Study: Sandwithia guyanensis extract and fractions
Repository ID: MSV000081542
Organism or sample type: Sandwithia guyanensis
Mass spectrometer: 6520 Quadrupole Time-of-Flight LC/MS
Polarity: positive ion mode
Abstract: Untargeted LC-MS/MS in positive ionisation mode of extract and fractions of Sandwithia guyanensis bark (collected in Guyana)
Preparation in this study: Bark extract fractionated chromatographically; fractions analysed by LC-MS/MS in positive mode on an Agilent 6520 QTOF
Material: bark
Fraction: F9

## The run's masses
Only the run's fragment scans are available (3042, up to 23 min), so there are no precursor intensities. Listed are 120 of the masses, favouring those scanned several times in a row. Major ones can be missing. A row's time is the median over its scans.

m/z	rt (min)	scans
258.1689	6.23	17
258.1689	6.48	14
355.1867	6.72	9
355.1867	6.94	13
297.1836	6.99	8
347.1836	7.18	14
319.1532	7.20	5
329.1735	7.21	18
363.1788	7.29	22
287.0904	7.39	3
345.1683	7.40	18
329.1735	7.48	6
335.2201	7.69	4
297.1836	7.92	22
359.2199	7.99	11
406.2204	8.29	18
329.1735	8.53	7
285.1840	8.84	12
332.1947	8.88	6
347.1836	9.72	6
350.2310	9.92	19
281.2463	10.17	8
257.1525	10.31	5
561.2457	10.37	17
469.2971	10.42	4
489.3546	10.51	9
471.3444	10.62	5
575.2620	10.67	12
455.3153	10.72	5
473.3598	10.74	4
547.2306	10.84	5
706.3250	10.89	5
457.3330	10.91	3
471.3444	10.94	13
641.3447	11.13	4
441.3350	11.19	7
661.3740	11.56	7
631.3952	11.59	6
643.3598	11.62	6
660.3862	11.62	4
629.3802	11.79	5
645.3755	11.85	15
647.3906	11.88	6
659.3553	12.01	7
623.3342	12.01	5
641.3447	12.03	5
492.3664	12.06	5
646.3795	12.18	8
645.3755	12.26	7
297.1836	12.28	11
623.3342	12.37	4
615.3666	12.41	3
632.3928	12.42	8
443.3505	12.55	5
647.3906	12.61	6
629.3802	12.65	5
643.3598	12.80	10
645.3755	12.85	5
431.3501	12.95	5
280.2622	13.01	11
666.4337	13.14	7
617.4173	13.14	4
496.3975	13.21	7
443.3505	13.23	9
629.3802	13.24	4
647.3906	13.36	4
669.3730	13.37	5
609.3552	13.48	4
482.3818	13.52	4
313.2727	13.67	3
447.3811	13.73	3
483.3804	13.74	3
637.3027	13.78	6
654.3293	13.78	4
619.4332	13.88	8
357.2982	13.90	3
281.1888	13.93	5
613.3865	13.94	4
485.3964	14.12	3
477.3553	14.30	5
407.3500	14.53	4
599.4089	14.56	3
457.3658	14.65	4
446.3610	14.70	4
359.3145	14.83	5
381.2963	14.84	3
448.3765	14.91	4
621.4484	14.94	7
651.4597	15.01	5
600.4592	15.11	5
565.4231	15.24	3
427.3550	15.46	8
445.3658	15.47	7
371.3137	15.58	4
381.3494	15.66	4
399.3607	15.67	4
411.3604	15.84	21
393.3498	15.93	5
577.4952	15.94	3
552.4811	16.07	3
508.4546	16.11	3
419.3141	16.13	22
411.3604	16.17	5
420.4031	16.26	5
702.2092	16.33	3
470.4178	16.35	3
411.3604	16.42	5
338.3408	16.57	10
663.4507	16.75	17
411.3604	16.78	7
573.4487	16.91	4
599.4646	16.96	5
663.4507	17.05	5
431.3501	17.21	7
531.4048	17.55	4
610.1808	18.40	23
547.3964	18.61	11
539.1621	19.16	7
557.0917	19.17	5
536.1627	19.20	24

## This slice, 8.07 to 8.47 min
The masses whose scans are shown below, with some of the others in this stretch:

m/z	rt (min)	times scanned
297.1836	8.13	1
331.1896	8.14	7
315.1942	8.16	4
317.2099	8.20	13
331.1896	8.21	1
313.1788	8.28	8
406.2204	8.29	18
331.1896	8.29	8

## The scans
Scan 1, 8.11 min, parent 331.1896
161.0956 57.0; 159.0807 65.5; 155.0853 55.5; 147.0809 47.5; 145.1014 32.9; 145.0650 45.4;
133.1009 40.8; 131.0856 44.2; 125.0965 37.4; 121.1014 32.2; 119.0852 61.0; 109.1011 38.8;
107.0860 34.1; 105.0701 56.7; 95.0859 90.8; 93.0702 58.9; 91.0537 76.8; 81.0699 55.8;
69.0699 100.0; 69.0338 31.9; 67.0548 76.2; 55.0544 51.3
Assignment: Ion C20H27O4+, likely [M+H]+ of C20H26O4; structure open. Estimated probability 0.83.
Peak assignments:
- 55.0544 C4H7+
- 67.0548 C5H7+
- 69.0338 C4H5O+
- 69.0699 C5H9+
- 81.0699 C6H9+
- 91.0537 C7H7+
- 93.0702 C7H9+
- 95.0859 C7H11+
- 105.0701 C8H9+
- 107.0860 C8H11+
- 109.1011 C8H13+
- 119.0852 C9H11+
- 121.1014 C9H13+
- 125.0965 C8H13O+
- 131.0856 C10H11+
- 133.1009 C10H13+
- 145.0650 C10H9O+
- 145.1014 C11H13+
- 147.0809 C10H11O+
- 155.0853 C12H11+
- 159.0807 C11H11O+
- 161.0956 C11H13O+

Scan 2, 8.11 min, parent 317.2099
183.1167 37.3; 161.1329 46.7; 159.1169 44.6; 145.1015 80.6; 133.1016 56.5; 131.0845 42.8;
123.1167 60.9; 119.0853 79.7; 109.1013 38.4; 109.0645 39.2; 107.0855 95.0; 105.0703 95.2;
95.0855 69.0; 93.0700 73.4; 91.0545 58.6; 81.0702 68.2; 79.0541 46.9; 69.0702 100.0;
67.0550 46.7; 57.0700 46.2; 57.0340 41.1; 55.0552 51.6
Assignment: Ion C20H29O3+, likely [M+H]+ of C20H28O3; structure open. Estimated probability 0.93.
Ranked candidates for C20H28O3 [M+H]+:
- C=CC1(C)CC2CCC3C(C)(C(=O)O)CCCC3(C)C2=CC1=O: 0.20
- hydroxyretinoate, CC(C=CC1=C(C)C(O)CCC1(C)C)=CC=CC(C)=CC(=O)O: 0.13
- CC(C)c1ccc2c(c1)C(O)CC1C(C)(C(=O)O)CCCC21C: 0.09
- not listed: 0.58
Peak assignments:
- 55.0552 C4H7+
- 57.0340 C3H5O+
- 57.0700 C4H9+
- 67.0550 C5H7+
- 69.0702 C5H9+
- 79.0541 C6H7+
- 81.0702 C6H9+
- 91.0545 C7H7+
- 93.0700 C7H9+
- 95.0855 C7H11+
- 105.0703 C8H9+
- 107.0855 C8H11+
- 109.0645 C7H9O+
- 109.1013 C8H13+
- 119.0853 C9H11+
- 123.1167 C9H15+
- 133.1016 C10H13+
- 145.1015 C11H13+
- 159.1169 C12H15+
- 161.1329 C12H17+
- 183.1167 C14H15+

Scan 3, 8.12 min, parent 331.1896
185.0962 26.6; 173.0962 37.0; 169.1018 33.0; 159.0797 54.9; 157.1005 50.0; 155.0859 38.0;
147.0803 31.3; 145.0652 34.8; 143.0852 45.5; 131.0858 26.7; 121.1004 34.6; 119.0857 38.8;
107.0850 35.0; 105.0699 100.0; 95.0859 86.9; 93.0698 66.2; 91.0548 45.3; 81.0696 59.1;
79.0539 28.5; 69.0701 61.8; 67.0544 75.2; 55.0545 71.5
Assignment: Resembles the [M+H]+ spectrum of 9-hydroxy-1,4a-dimethyl-7-propan-2-yl-2,3,4,9,10,10a-hexahydrophenanthrene-1-carboxylic acid (CC(C)c1ccc2c(c1)C(O)CC1C(C)(C(=O)O)CCCC21C, m/z 317.2111); the precursor differs by +O -H2. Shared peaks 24, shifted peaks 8. That gives C20H26O4 ([M+H]+). The formula is firmer than the structure.
Peak assignments:
- 55.0545 C4H7+
- 67.0544 C5H7+
- 69.0701 C5H9+
- 79.0539 C6H7+
- 81.0696 C6H9+
- 91.0548 C7H7+
- 93.0698 C7H9+
- 95.0859 C7H11+
- 105.0699 C8H9+
- 107.0850 C8H11+
- 119.0857 C9H11+
- 121.1004 C9H13+
- 131.0858 C10H11+
- 143.0852 C11H11+
- 145.0652 C10H9O+
- 147.0803 C10H11O+
- 155.0859 C12H11+
- 157.1005 C12H13+
- 159.0797 C11H11O+
- 169.1018 C13H13+
- 173.0962 C12H13O+
- 185.0962 C13H13O+

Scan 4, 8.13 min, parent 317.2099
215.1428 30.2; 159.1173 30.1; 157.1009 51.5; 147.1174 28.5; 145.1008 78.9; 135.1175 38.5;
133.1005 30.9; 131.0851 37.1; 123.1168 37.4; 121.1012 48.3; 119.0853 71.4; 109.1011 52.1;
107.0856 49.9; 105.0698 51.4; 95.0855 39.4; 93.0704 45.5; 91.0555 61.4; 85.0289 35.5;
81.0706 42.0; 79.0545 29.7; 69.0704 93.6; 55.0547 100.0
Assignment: Ion C20H29O3+, likely [M+H]+ of C20H28O3; structure open. Estimated probability 0.85.
Ranked candidates for C20H28O3 [M+H]+:
- hydroxyretinoate, CC(C=CC1=C(C)C(O)CCC1(C)C)=CC=CC(C)=CC(=O)O: 0.39
- C=CC1(C)CC2CCC3C(C)(C(=O)O)CCCC3(C)C2=CC1=O: 0.12
- 3,3,4,4-tetrakis(2-methylprop-1-enyl)oxolane-2,5-dione, CC(C)=CC1(C=C(C)C)C(=O)OC(=O)C1(C=C(C)C)C=C(C)C: 0.07
- CC(C)c1ccc2c(c1)C(O)CC1C(C)(C(=O)O)CCCC21C: 0.03
- not listed: 0.39
Peak assignments:
- 55.0547 C4H7+
- 69.0704 C5H9+
- 79.0545 C6H7+
- 81.0706 C6H9+
- 85.0289 C4H5O2+
- 93.0704 C7H9+
- 95.0855 C7H11+
- 105.0698 C8H9+
- 107.0856 C8H11+
- 109.1011 C8H13+
- 119.0853 C9H11+
- 121.1012 C9H13+
- 123.1168 C9H15+
- 131.0851 C10H11+
- 133.1005 C10H13+
- 135.1175 C10H15+
- 145.1008 C11H13+
- 147.1174 C11H15+
- 157.1009 C12H13+
- 159.1173 C12H15+
- 215.1428 C15H19O+

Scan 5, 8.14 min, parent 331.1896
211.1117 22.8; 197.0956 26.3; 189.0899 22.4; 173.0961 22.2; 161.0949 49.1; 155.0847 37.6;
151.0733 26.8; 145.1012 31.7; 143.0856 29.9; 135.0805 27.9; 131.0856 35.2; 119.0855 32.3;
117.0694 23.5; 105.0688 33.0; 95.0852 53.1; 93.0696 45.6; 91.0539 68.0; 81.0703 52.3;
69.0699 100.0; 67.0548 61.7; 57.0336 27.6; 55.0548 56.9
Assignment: Ion C20H27O4+, likely [M+H]+ of C20H26O4; structure open. Estimated probability 0.71.
Peak assignments:
- 55.0548 C4H7+
- 57.0336 C3H5O+
- 67.0548 C5H7+
- 69.0699 C5H9+
- 81.0703 C6H9+
- 91.0539 C7H7+
- 93.0696 C7H9+
- 95.0852 C7H11+
- 117.0694 C9H9+
- 119.0855 C9H11+
- 131.0856 C10H11+
- 135.0805 C9H11O+
- 143.0856 C11H11+
- 145.1012 C11H13+
- 155.0847 C12H11+
- 173.0961 C12H13O+
- 197.0956 C14H13O+
- 211.1117 C15H15O+

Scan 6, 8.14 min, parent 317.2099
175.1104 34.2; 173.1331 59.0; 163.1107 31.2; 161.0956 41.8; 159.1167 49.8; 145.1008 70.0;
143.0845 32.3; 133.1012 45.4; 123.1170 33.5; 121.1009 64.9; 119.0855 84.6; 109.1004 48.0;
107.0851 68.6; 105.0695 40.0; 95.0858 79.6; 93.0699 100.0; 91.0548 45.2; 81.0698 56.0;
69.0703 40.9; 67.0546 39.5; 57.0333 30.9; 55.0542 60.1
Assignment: Ion C20H29O3+, likely [M+H]+ of C20H28O3; structure open. Estimated probability 0.78.
Peak assignments:
- 55.0542 C4H7+
- 57.0333 C3H5O+
- 67.0546 C5H7+
- 69.0703 C5H9+
- 81.0698 C6H9+
- 91.0548 C7H7+
- 93.0699 C7H9+
- 95.0858 C7H11+
- 105.0695 C8H9+
- 107.0851 C8H11+
- 109.1004 C8H13+
- 119.0855 C9H11+
- 121.1009 C9H13+
- 123.1170 C9H15+
- 133.1012 C10H13+
- 145.1008 C11H13+
- 159.1167 C12H15+
- 161.0956 C11H13O+
- 173.1331 C13H17+

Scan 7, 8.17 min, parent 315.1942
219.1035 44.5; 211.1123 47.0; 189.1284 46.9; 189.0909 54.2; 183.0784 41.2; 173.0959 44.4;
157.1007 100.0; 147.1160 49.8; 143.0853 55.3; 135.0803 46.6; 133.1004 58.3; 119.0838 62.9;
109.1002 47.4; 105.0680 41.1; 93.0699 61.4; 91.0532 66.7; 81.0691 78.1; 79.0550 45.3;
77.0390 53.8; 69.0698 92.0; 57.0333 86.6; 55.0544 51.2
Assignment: The ion is C20H27O3+. Estimated probability 1.00.
Ranked candidates for C20H26O3 [M+H]+:
- 4-Oxoretinoic acid, CC(C=CC1=C(C)C(=O)CCC1(C)C)=CC=CC(C)=CC(=O)O: 0.14
- Sikkimenoid E from S.guyanensis, C=C1CCC2C(C3C(C)C(=O)C4=C(C(=O)C(C)C4O)C13)C2(C)C: 0.05
- not listed: 0.81
Peak assignments:
- 55.0544 C4H7+
- 57.0333 C3H5O+
- 69.0698 C5H9+
- 77.0390 C6H5+
- 79.0550 C6H7+
- 81.0691 C6H9+
- 93.0699 C7H9+
- 133.1004 C10H13+
- 135.0803 C9H11O+
- 143.0853 C11H11+
- 147.1160 C11H15+
- 157.1007 C12H13+
- 173.0959 C12H13O+
- 189.0909 C12H13O2+
- 189.1284 C13H17O+
- 211.1123 C15H15O+

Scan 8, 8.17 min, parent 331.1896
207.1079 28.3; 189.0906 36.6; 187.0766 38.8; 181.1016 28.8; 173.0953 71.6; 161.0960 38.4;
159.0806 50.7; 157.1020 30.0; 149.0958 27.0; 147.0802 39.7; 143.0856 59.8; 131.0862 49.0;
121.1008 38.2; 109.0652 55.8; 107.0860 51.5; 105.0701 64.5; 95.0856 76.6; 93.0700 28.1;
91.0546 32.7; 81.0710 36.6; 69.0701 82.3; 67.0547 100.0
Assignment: Ion C20H27O4+, likely [M+H]+ of C20H26O4; structure open. Estimated probability 0.83.
Peak assignments:
- 67.0547 C5H7+
- 69.0701 C5H9+
- 91.0546 C7H7+
- 93.0700 C7H9+
- 95.0856 C7H11+
- 105.0701 C8H9+
- 107.0860 C8H11+
- 109.0652 C7H9O+
- 121.1008 C9H13+
- 131.0862 C10H11+
- 143.0856 C11H11+
- 147.0802 C10H11O+
- 149.0958 C10H13O+
- 157.1020 C12H13+
- 159.0806 C11H11O+
- 161.0960 C11H13O+
- 173.0953 C12H13O+
- 181.1016 C14H13+
- 189.0906 C12H13O2+

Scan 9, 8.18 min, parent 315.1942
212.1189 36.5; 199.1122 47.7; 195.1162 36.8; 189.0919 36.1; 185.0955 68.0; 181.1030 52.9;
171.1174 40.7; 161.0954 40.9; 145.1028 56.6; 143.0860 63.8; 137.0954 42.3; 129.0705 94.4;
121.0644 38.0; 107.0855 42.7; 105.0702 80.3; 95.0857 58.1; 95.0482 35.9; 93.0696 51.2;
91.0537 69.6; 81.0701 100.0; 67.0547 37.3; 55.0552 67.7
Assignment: The ion is C20H27O3+. Estimated probability 1.00.
Ranked candidates for C20H26O3 [M+H]+:
- 4-Oxoretinoic acid, CC(C=CC1=C(C)C(=O)CCC1(C)C)=CC=CC(C)=CC(=O)O: 0.13
- not listed: 0.87
Peak assignments:
- 55.0552 C4H7+
- 67.0547 C5H7+
- 81.0701 C6H9+
- 91.0537 C7H7+
- 93.0696 C7H9+
- 95.0482 C6H7O+
- 95.0857 C7H11+
- 105.0702 C8H9+
- 107.0855 C8H11+
- 121.0644 C8H9O+
- 129.0705 C10H9+
- 137.0954 C9H13O+
- 143.0860 C11H11+
- 161.0954 C11H13O+
- 171.1174 C13H15+
- 185.0955 C13H13O+
- 189.0919 C12H13O2+
- 195.1162 C15H15+
- 199.1122 C14H15O+
- 212.1189 C15H16O+•

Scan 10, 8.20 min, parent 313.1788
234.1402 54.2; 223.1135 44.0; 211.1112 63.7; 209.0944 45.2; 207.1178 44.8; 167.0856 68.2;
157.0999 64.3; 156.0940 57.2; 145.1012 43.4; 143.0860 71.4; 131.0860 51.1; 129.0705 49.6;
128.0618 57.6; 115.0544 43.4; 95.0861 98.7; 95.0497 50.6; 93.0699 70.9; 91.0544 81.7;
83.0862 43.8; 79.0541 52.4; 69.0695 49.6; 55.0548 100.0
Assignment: The ion is C20H25O3+. Estimated probability 1.00.
Peak assignments:
- 55.0548 C4H7+
- 69.0695 C5H9+
- 79.0541 C6H7+
- 83.0862 C6H11+
- 91.0544 C7H7+
- 93.0699 C7H9+
- 95.0497 C6H7O+
- 95.0861 C7H11+
- 115.0544 C9H7+
- 128.0618 C10H8+•
- 129.0705 C10H9+
- 131.0860 C10H11+
- 143.0860 C11H11+
- 145.1012 C11H13+
- 156.0940 C12H12+•
- 167.0856 C13H11+
- 207.1178 C16H15+
- 211.1112 C15H15O+
- 234.1402 C18H18+•

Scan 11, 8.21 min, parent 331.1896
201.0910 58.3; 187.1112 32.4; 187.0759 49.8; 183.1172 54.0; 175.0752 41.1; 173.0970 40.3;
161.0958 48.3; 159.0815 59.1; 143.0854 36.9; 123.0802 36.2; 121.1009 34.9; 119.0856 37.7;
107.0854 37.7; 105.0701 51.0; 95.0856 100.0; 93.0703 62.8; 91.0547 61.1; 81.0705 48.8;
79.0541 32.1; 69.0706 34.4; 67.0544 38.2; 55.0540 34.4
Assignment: Ion C20H27O4+, likely [M+H]+ of C20H26O4; structure open. Estimated probability 0.83.
Peak assignments:
- 55.0540 C4H7+
- 67.0544 C5H7+
- 69.0706 C5H9+
- 79.0541 C6H7+
- 81.0705 C6H9+
- 91.0547 C7H7+
- 93.0703 C7H9+
- 95.0856 C7H11+
- 105.0701 C8H9+
- 107.0854 C8H11+
- 119.0856 C9H11+
- 121.1009 C9H13+
- 123.0802 C8H11O+
- 143.0854 C11H11+
- 159.0815 C11H11O+
- 161.0958 C11H13O+
- 173.0970 C12H13O+
- 175.0752 C11H11O2+
- 183.1172 C14H15+
- 187.0759 C12H11O2+
- 187.1112 C13H15O+
- 201.0910 C13H13O2+

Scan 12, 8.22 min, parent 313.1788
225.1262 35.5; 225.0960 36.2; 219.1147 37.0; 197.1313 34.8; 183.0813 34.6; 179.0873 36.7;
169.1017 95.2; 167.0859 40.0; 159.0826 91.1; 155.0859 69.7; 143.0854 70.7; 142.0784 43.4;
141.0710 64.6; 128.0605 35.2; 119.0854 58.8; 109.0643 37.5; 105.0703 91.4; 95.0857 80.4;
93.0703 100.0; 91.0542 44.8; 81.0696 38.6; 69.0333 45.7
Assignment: The ion is C20H25O3+. Estimated probability 0.99.
Ranked candidates for C20H24O3 [M+H]+:
- trenbolone acetate, CC(=O)OC1CCC2C3CCC4=CC(=O)CCC4=C3C=CC12C: 0.24
- not listed: 0.76
Peak assignments:
- 69.0333 C4H5O+
- 81.0696 C6H9+
- 91.0542 C7H7+
- 93.0703 C7H9+
- 95.0857 C7H11+
- 105.0703 C8H9+
- 109.0643 C7H9O+
- 119.0854 C9H11+
- 142.0784 C11H10+•
- 143.0854 C11H11+
- 155.0859 C12H11+
- 167.0859 C13H11+
- 169.1017 C13H13+
- 183.0813 C13H11O+

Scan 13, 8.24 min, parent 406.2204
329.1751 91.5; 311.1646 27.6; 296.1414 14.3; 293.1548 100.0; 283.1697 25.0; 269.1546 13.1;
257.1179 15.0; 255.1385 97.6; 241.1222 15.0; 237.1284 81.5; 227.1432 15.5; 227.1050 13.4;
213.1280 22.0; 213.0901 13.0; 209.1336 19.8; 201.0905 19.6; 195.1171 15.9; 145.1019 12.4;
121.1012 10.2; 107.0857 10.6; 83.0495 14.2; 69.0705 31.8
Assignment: Ion C22H32NO6+, likely [M+NH4]+ of C22H28O6; structure open. Estimated probability 0.94.
Peak assignments:
- 69.0705 C5H9+
- 83.0495 C5H7O+
- 107.0857 C8H11+
- 121.1012 C9H13+
- 145.1019 C11H13+
- 195.1171 C15H15+
- 201.0905 C13H13O2+
- 213.1280 C15H17O+
- 227.1432 C16H19O+
- 241.1222 C16H17O2+
- 255.1385 C17H19O2+
- 257.1179 C16H17O3+
- 269.1546 C18H21O2+
- 283.1697 C19H23O2+
- 293.1548 C20H21O2+
- 296.1414 C19H20O3+•
- 311.1646 C20H23O3+
- 329.1751 C20H25O4+ (loss of C2H7NO2)

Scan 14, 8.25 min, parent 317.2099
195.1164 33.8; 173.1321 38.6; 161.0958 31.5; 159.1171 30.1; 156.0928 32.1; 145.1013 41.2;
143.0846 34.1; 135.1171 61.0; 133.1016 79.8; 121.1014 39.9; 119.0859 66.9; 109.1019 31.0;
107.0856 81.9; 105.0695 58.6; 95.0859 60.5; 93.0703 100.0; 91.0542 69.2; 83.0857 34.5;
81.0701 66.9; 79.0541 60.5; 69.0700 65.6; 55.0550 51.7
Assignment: Ion C20H29O3+, likely [M+H]+ of C20H28O3; structure open. Estimated probability 0.90.
Ranked candidates for C20H28O3 [M+H]+:
- C=CC1(C)CC2CCC3C(C)(C(=O)O)CCCC3(C)C2=CC1=O: 0.20
- CC(C)c1ccc2c(c1)C(O)CC1C(C)(C(=O)O)CCCC21C: 0.09
- hydroxyretinoate, CC(C=CC1=C(C)C(O)CCC1(C)C)=CC=CC(C)=CC(=O)O: 0.08
- not listed: 0.63
Peak assignments:
- 55.0550 C4H7+
- 69.0700 C5H9+
- 79.0541 C6H7+
- 81.0701 C6H9+
- 83.0857 C6H11+
- 91.0542 C7H7+
- 93.0703 C7H9+
- 95.0859 C7H11+
- 105.0695 C8H9+
- 107.0856 C8H11+
- 109.1019 C8H13+
- 119.0859 C9H11+
- 121.1014 C9H13+
- 133.1016 C10H13+
- 135.1171 C10H15+
- 143.0846 C11H11+
- 145.1013 C11H13+
- 156.0928 C12H12+•
- 159.1171 C12H15+
- 161.0958 C11H13O+
- 173.1321 C13H17+

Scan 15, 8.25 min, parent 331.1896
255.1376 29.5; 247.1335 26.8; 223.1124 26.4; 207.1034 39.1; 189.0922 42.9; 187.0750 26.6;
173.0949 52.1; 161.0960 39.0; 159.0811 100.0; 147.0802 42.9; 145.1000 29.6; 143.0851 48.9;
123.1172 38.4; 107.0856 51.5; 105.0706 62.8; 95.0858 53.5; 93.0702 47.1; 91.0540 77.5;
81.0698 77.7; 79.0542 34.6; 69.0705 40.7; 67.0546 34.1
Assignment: The ion is C20H27O4+. Estimated probability 1.00.
Peak assignments:
- 67.0546 C5H7+
- 69.0705 C5H9+
- 79.0542 C6H7+
- 81.0698 C6H9+
- 91.0540 C7H7+
- 93.0702 C7H9+
- 95.0858 C7H11+
- 105.0706 C8H9+
- 107.0856 C8H11+
- 123.1172 C9H15+
- 143.0851 C11H11+
- 147.0802 C10H11O+
- 159.0811 C11H11O+
- 161.0960 C11H13O+
- 187.0750 C12H11O2+
- 247.1335 C15H19O3+ (loss of C5H8O)
- 255.1376 C17H19O2+ (loss of C3H8O2)

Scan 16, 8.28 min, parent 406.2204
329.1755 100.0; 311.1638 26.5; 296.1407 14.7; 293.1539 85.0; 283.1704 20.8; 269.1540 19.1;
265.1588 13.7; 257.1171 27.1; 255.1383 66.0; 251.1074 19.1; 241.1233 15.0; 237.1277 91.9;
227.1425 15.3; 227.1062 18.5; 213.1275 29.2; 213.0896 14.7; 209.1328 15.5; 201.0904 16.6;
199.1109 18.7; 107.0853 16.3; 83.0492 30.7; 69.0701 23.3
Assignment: Ion C22H32NO6+, likely [M+NH4]+ of C22H28O6; structure open. Estimated probability 0.94.
Peak assignments:
- 69.0701 C5H9+
- 83.0492 C5H7O+
- 107.0853 C8H11+
- 199.1109 C14H15O+
- 201.0904 C13H13O2+
- 209.1328 C16H17+
- 213.1275 C15H17O+
- 227.1062 C15H15O2+
- 227.1425 C16H19O+
- 241.1233 C16H17O2+
- 255.1383 C17H19O2+
- 257.1171 C16H17O3+
- 265.1588 C19H21O+
- 269.1540 C18H21O2+
- 283.1704 C19H23O2+
- 293.1539 C20H21O2+
- 296.1407 C19H20O3+•
- 311.1638 C20H23O3+
- 329.1755 C20H25O4+ (loss of C2H7NO2)

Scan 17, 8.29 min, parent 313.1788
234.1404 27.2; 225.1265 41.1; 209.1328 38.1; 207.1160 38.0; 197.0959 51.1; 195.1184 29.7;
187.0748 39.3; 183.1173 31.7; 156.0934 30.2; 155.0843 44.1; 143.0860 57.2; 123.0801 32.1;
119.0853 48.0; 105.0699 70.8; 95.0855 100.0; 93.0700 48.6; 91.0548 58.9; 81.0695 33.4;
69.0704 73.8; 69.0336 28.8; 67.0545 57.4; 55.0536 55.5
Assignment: Best ion formula, uncertain: C20H25O3+. Estimated probability 0.86.
Peak assignments:
- 55.0536 C4H7+
- 67.0545 C5H7+
- 69.0336 C4H5O+
- 69.0704 C5H9+
- 81.0695 C6H9+
- 91.0548 C7H7+
- 93.0700 C7H9+
- 95.0855 C7H11+
- 105.0699 C8H9+
- 119.0853 C9H11+
- 123.0801 C8H11O+
- 143.0860 C11H11+
- 156.0934 C12H12+•
- 183.1173 C14H15+
- 187.0748 C12H11O2+
- 197.0959 C14H13O+
- 207.1160 C16H15+
- 209.1328 C16H17+
- 225.1265 C16H17O+ (loss of C4H8O2)
- 234.1404 C18H18+•

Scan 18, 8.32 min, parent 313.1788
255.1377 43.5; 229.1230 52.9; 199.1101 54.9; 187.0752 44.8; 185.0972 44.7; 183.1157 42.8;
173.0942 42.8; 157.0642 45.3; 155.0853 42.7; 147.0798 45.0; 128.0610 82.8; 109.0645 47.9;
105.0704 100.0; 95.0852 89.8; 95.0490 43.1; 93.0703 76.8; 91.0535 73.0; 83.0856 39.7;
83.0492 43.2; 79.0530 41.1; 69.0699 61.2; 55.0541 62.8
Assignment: The ion is C20H25O3+. Estimated probability 1.00.
Ranked candidates for C20H24O3 [M+H]+:
- trenbolone acetate, CC(=O)OC1CCC2C3CCC4=CC(=O)CCC4=C3C=CC12C: 0.16
- C=C(C)C1CCC(=C)C2C3=C(CC(C)C3=O)C(=O)OC(C)=CC12: 0.07
- Jatrophone, CC1=CC2=CC(C)CC23OC(=C(C)C3=O)CC(C)(C)C=CC1=O: 0.04
- not listed: 0.73
Peak assignments:
- 55.0541 C4H7+
- 69.0699 C5H9+
- 83.0492 C5H7O+
- 83.0856 C6H11+
- 91.0535 C7H7+
- 93.0703 C7H9+
- 95.0490 C6H7O+
- 95.0852 C7H11+
- 105.0704 C8H9+
- 109.0645 C7H9O+
- 147.0798 C10H11O+
- 155.0853 C12H11+
- 157.0642 C11H9O+
- 187.0752 C12H11O2+
- 229.1230 C15H17O2+ (loss of C5H8O)
- 255.1377 C17H19O2+ (loss of C3H6O)

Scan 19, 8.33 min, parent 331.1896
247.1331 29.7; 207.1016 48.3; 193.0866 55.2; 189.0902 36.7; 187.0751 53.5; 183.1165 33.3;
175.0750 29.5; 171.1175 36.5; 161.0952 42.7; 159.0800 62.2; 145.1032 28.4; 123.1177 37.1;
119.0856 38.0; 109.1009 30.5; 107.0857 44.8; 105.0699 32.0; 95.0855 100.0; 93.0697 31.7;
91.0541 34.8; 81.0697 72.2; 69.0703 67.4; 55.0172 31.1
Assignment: The ion is C20H27O4+. Estimated probability 1.00.
Peak assignments:
- 55.0172 C3H3O+
- 69.0703 C5H9+
- 81.0697 C6H9+
- 91.0541 C7H7+
- 93.0697 C7H9+
- 95.0855 C7H11+
- 105.0699 C8H9+
- 107.0857 C8H11+
- 109.1009 C8H13+
- 119.0856 C9H11+
- 123.1177 C9H15+
- 159.0800 C11H11O+
- 161.0952 C11H13O+
- 171.1175 C13H15+
- 175.0750 C11H11O2+
- 183.1165 C14H15+
- 187.0751 C12H11O2+
- 189.0902 C12H13O2+
- 193.0866 C11H13O3+
- 207.1016 C12H15O3+
- 247.1331 C15H19O3+ (loss of C5H8O)

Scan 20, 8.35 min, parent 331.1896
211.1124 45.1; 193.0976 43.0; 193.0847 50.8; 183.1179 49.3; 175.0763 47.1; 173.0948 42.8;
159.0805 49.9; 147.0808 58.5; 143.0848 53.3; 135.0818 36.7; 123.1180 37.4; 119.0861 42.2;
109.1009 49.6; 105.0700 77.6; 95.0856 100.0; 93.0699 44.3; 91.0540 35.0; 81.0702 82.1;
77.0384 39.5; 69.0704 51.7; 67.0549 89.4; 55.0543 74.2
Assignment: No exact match. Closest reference: 9-hydroxy-1,4a-dimethyl-7-propan-2-yl-2,3,4,9,10,10a-hexahydrophenanthrene-1-carboxylic acid, CC(C)c1ccc2c(c1)C(O)CC1C(C)(C(=O)O)CCCC21C ([M+H]+ 317.2111), shifted by +13.9793 (+O -H2). (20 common, 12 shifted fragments) So [M+H]+ of C20H26O4. The link is tentative.
Peak assignments:
- 55.0543 C4H7+
- 67.0549 C5H7+
- 69.0704 C5H9+
- 81.0702 C6H9+
- 91.0540 C7H7+
- 93.0699 C7H9+
- 95.0856 C7H11+
- 105.0700 C8H9+
- 109.1009 C8H13+
- 119.0861 C9H11+
- 143.0848 C11H11+
- 147.0808 C10H11O+
- 159.0805 C11H11O+
- 175.0763 C11H11O2+
- 183.1179 C14H15+
- 211.1124 C15H15O+

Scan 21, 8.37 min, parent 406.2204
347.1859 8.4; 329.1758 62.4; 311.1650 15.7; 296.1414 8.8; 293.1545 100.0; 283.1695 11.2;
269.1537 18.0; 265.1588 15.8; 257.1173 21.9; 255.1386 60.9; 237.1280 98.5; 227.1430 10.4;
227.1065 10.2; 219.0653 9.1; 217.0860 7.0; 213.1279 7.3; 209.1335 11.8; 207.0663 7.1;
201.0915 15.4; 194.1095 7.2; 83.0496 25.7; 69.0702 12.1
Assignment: Ion C22H32NO6+, likely [M+NH4]+ of C22H28O6; structure open. Estimated probability 0.95.
Peak assignments:
- 69.0702 C5H9+
- 83.0496 C5H7O+
- 201.0915 C13H13O2+
- 209.1335 C16H17+
- 213.1279 C15H17O+
- 217.0860 C13H13O3+
- 219.0653 C12H11O4+
- 227.1065 C15H15O2+
- 227.1430 C16H19O+
- 255.1386 C17H19O2+
- 257.1173 C16H17O3+
- 265.1588 C19H21O+
- 269.1537 C18H21O2+
- 283.1695 C19H23O2+
- 293.1545 C20H21O2+
- 311.1650 C20H23O3+
- 329.1758 C20H25O4+ (loss of C2H7NO2)
- 347.1859 C20H27O5+ (loss of C2H5NO)

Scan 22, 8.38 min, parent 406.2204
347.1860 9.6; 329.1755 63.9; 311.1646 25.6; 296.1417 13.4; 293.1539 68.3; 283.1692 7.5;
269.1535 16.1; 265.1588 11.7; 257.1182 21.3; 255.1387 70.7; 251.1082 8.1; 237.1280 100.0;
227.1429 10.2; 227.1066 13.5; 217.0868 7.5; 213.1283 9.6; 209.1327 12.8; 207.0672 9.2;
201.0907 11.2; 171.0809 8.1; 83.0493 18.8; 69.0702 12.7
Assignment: Ion C22H32NO6+, likely [M+NH4]+ of C22H28O6; structure open. Estimated probability 0.96.
Peak assignments:
- 69.0702 C5H9+
- 83.0493 C5H7O+
- 171.0809 C12H11O+
- 201.0907 C13H13O2+
- 209.1327 C16H17+
- 213.1283 C15H17O+
- 217.0868 C13H13O3+
- 227.1066 C15H15O2+
- 227.1429 C16H19O+
- 255.1387 C17H19O2+
- 257.1182 C16H17O3+
- 265.1588 C19H21O+
- 269.1535 C18H21O2+
- 283.1692 C19H23O2+
- 293.1539 C20H21O2+
- 296.1417 C19H20O3+•
- 311.1646 C20H23O3+
- 329.1755 C20H25O4+ (loss of C2H7NO2)
- 347.1860 C20H27O5+ (loss of C2H5NO)

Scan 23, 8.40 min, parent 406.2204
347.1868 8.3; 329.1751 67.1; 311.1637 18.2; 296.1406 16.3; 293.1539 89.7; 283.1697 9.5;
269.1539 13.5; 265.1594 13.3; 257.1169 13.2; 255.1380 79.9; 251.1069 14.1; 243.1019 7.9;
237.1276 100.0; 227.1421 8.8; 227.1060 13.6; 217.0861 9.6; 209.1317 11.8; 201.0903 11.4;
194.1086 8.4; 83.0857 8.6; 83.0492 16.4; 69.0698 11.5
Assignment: Ion C22H32NO6+, likely [M+NH4]+ of C22H28O6; structure open. Estimated probability 0.95.
Peak assignments:
- 69.0698 C5H9+
- 83.0492 C5H7O+
- 83.0857 C6H11+
- 201.0903 C13H13O2+
- 209.1317 C16H17+
- 217.0861 C13H13O3+
- 227.1060 C15H15O2+
- 243.1019 C15H15O3+
- 255.1380 C17H19O2+
- 257.1169 C16H17O3+
- 265.1594 C19H21O+
- 269.1539 C18H21O2+
- 283.1697 C19H23O2+
- 293.1539 C20H21O2+
- 296.1406 C19H20O3+•
- 311.1637 C20H23O3+
- 329.1751 C20H25O4+ (loss of C2H7NO2)
- 347.1868 C20H27O5+ (loss of C2H5NO)

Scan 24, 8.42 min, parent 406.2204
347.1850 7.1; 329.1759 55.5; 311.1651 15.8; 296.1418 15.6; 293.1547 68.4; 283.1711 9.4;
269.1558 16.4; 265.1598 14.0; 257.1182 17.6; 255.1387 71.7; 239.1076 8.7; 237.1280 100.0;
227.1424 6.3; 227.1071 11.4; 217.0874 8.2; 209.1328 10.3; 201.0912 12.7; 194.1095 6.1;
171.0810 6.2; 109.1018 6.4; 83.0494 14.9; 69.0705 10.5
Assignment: Ion C22H32NO6+, likely [M+NH4]+ of C22H28O6; structure open. Estimated probability 0.95.
Peak assignments:
- 69.0705 C5H9+
- 83.0494 C5H7O+
- 109.1018 C8H13+
- 171.0810 C12H11O+
- 201.0912 C13H13O2+
- 209.1328 C16H17+
- 227.1071 C15H15O2+
- 227.1424 C16H19O+
- 255.1387 C17H19O2+
- 257.1182 C16H17O3+
- 265.1598 C19H21O+
- 293.1547 C20H21O2+
- 296.1418 C19H20O3+•
- 311.1651 C20H23O3+
- 329.1759 C20H25O4+ (loss of C2H7NO2)
- 347.1850 C20H27O5+ (loss of C2H5NO)

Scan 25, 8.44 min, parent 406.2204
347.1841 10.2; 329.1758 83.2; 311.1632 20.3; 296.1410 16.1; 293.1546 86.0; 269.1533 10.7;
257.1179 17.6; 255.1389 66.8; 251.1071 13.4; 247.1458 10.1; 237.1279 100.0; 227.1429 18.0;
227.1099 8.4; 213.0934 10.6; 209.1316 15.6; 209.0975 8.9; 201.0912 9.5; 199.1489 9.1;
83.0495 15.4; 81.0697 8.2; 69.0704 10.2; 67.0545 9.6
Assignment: Ion C22H32NO6+, likely [M+NH4]+ of C22H28O6; structure open. Estimated probability 0.94.
Peak assignments:
- 67.0545 C5H7+
- 69.0704 C5H9+
- 81.0697 C6H9+
- 83.0495 C5H7O+
- 199.1489 C15H19+
- 201.0912 C13H13O2+
- 209.1316 C16H17+
- 227.1429 C16H19O+
- 255.1389 C17H19O2+
- 257.1179 C16H17O3+
- 269.1533 C18H21O2+
- 293.1546 C20H21O2+
- 296.1410 C19H20O3+•
- 311.1632 C20H23O3+
- 329.1758 C20H25O4+ (loss of C2H7NO2)
- 347.1841 C20H27O5+ (loss of C2H5NO)

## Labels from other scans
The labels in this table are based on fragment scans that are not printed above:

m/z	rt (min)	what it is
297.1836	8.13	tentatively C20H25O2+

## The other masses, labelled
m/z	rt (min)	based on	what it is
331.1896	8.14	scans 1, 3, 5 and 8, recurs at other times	probably C20H26O4 [M+H]+ (perhaps background, or a peak's tail)
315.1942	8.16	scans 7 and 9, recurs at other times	C20H27O3+ (perhaps background, or a peak's tail)
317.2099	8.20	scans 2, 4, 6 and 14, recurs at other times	probably C20H28O3 [M+H]+ (perhaps background, or a peak's tail)
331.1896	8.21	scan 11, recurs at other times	probably C20H26O4 [M+H]+ (perhaps background, or a peak's tail)
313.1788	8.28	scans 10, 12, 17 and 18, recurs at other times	C20H25O3+ (perhaps background, or a peak's tail)
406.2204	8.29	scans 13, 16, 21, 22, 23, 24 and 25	probably C22H28O6 [M+NH4]+
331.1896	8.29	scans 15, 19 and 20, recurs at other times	probably C20H26O4 [M+H]+ (perhaps background, or a peak's tail)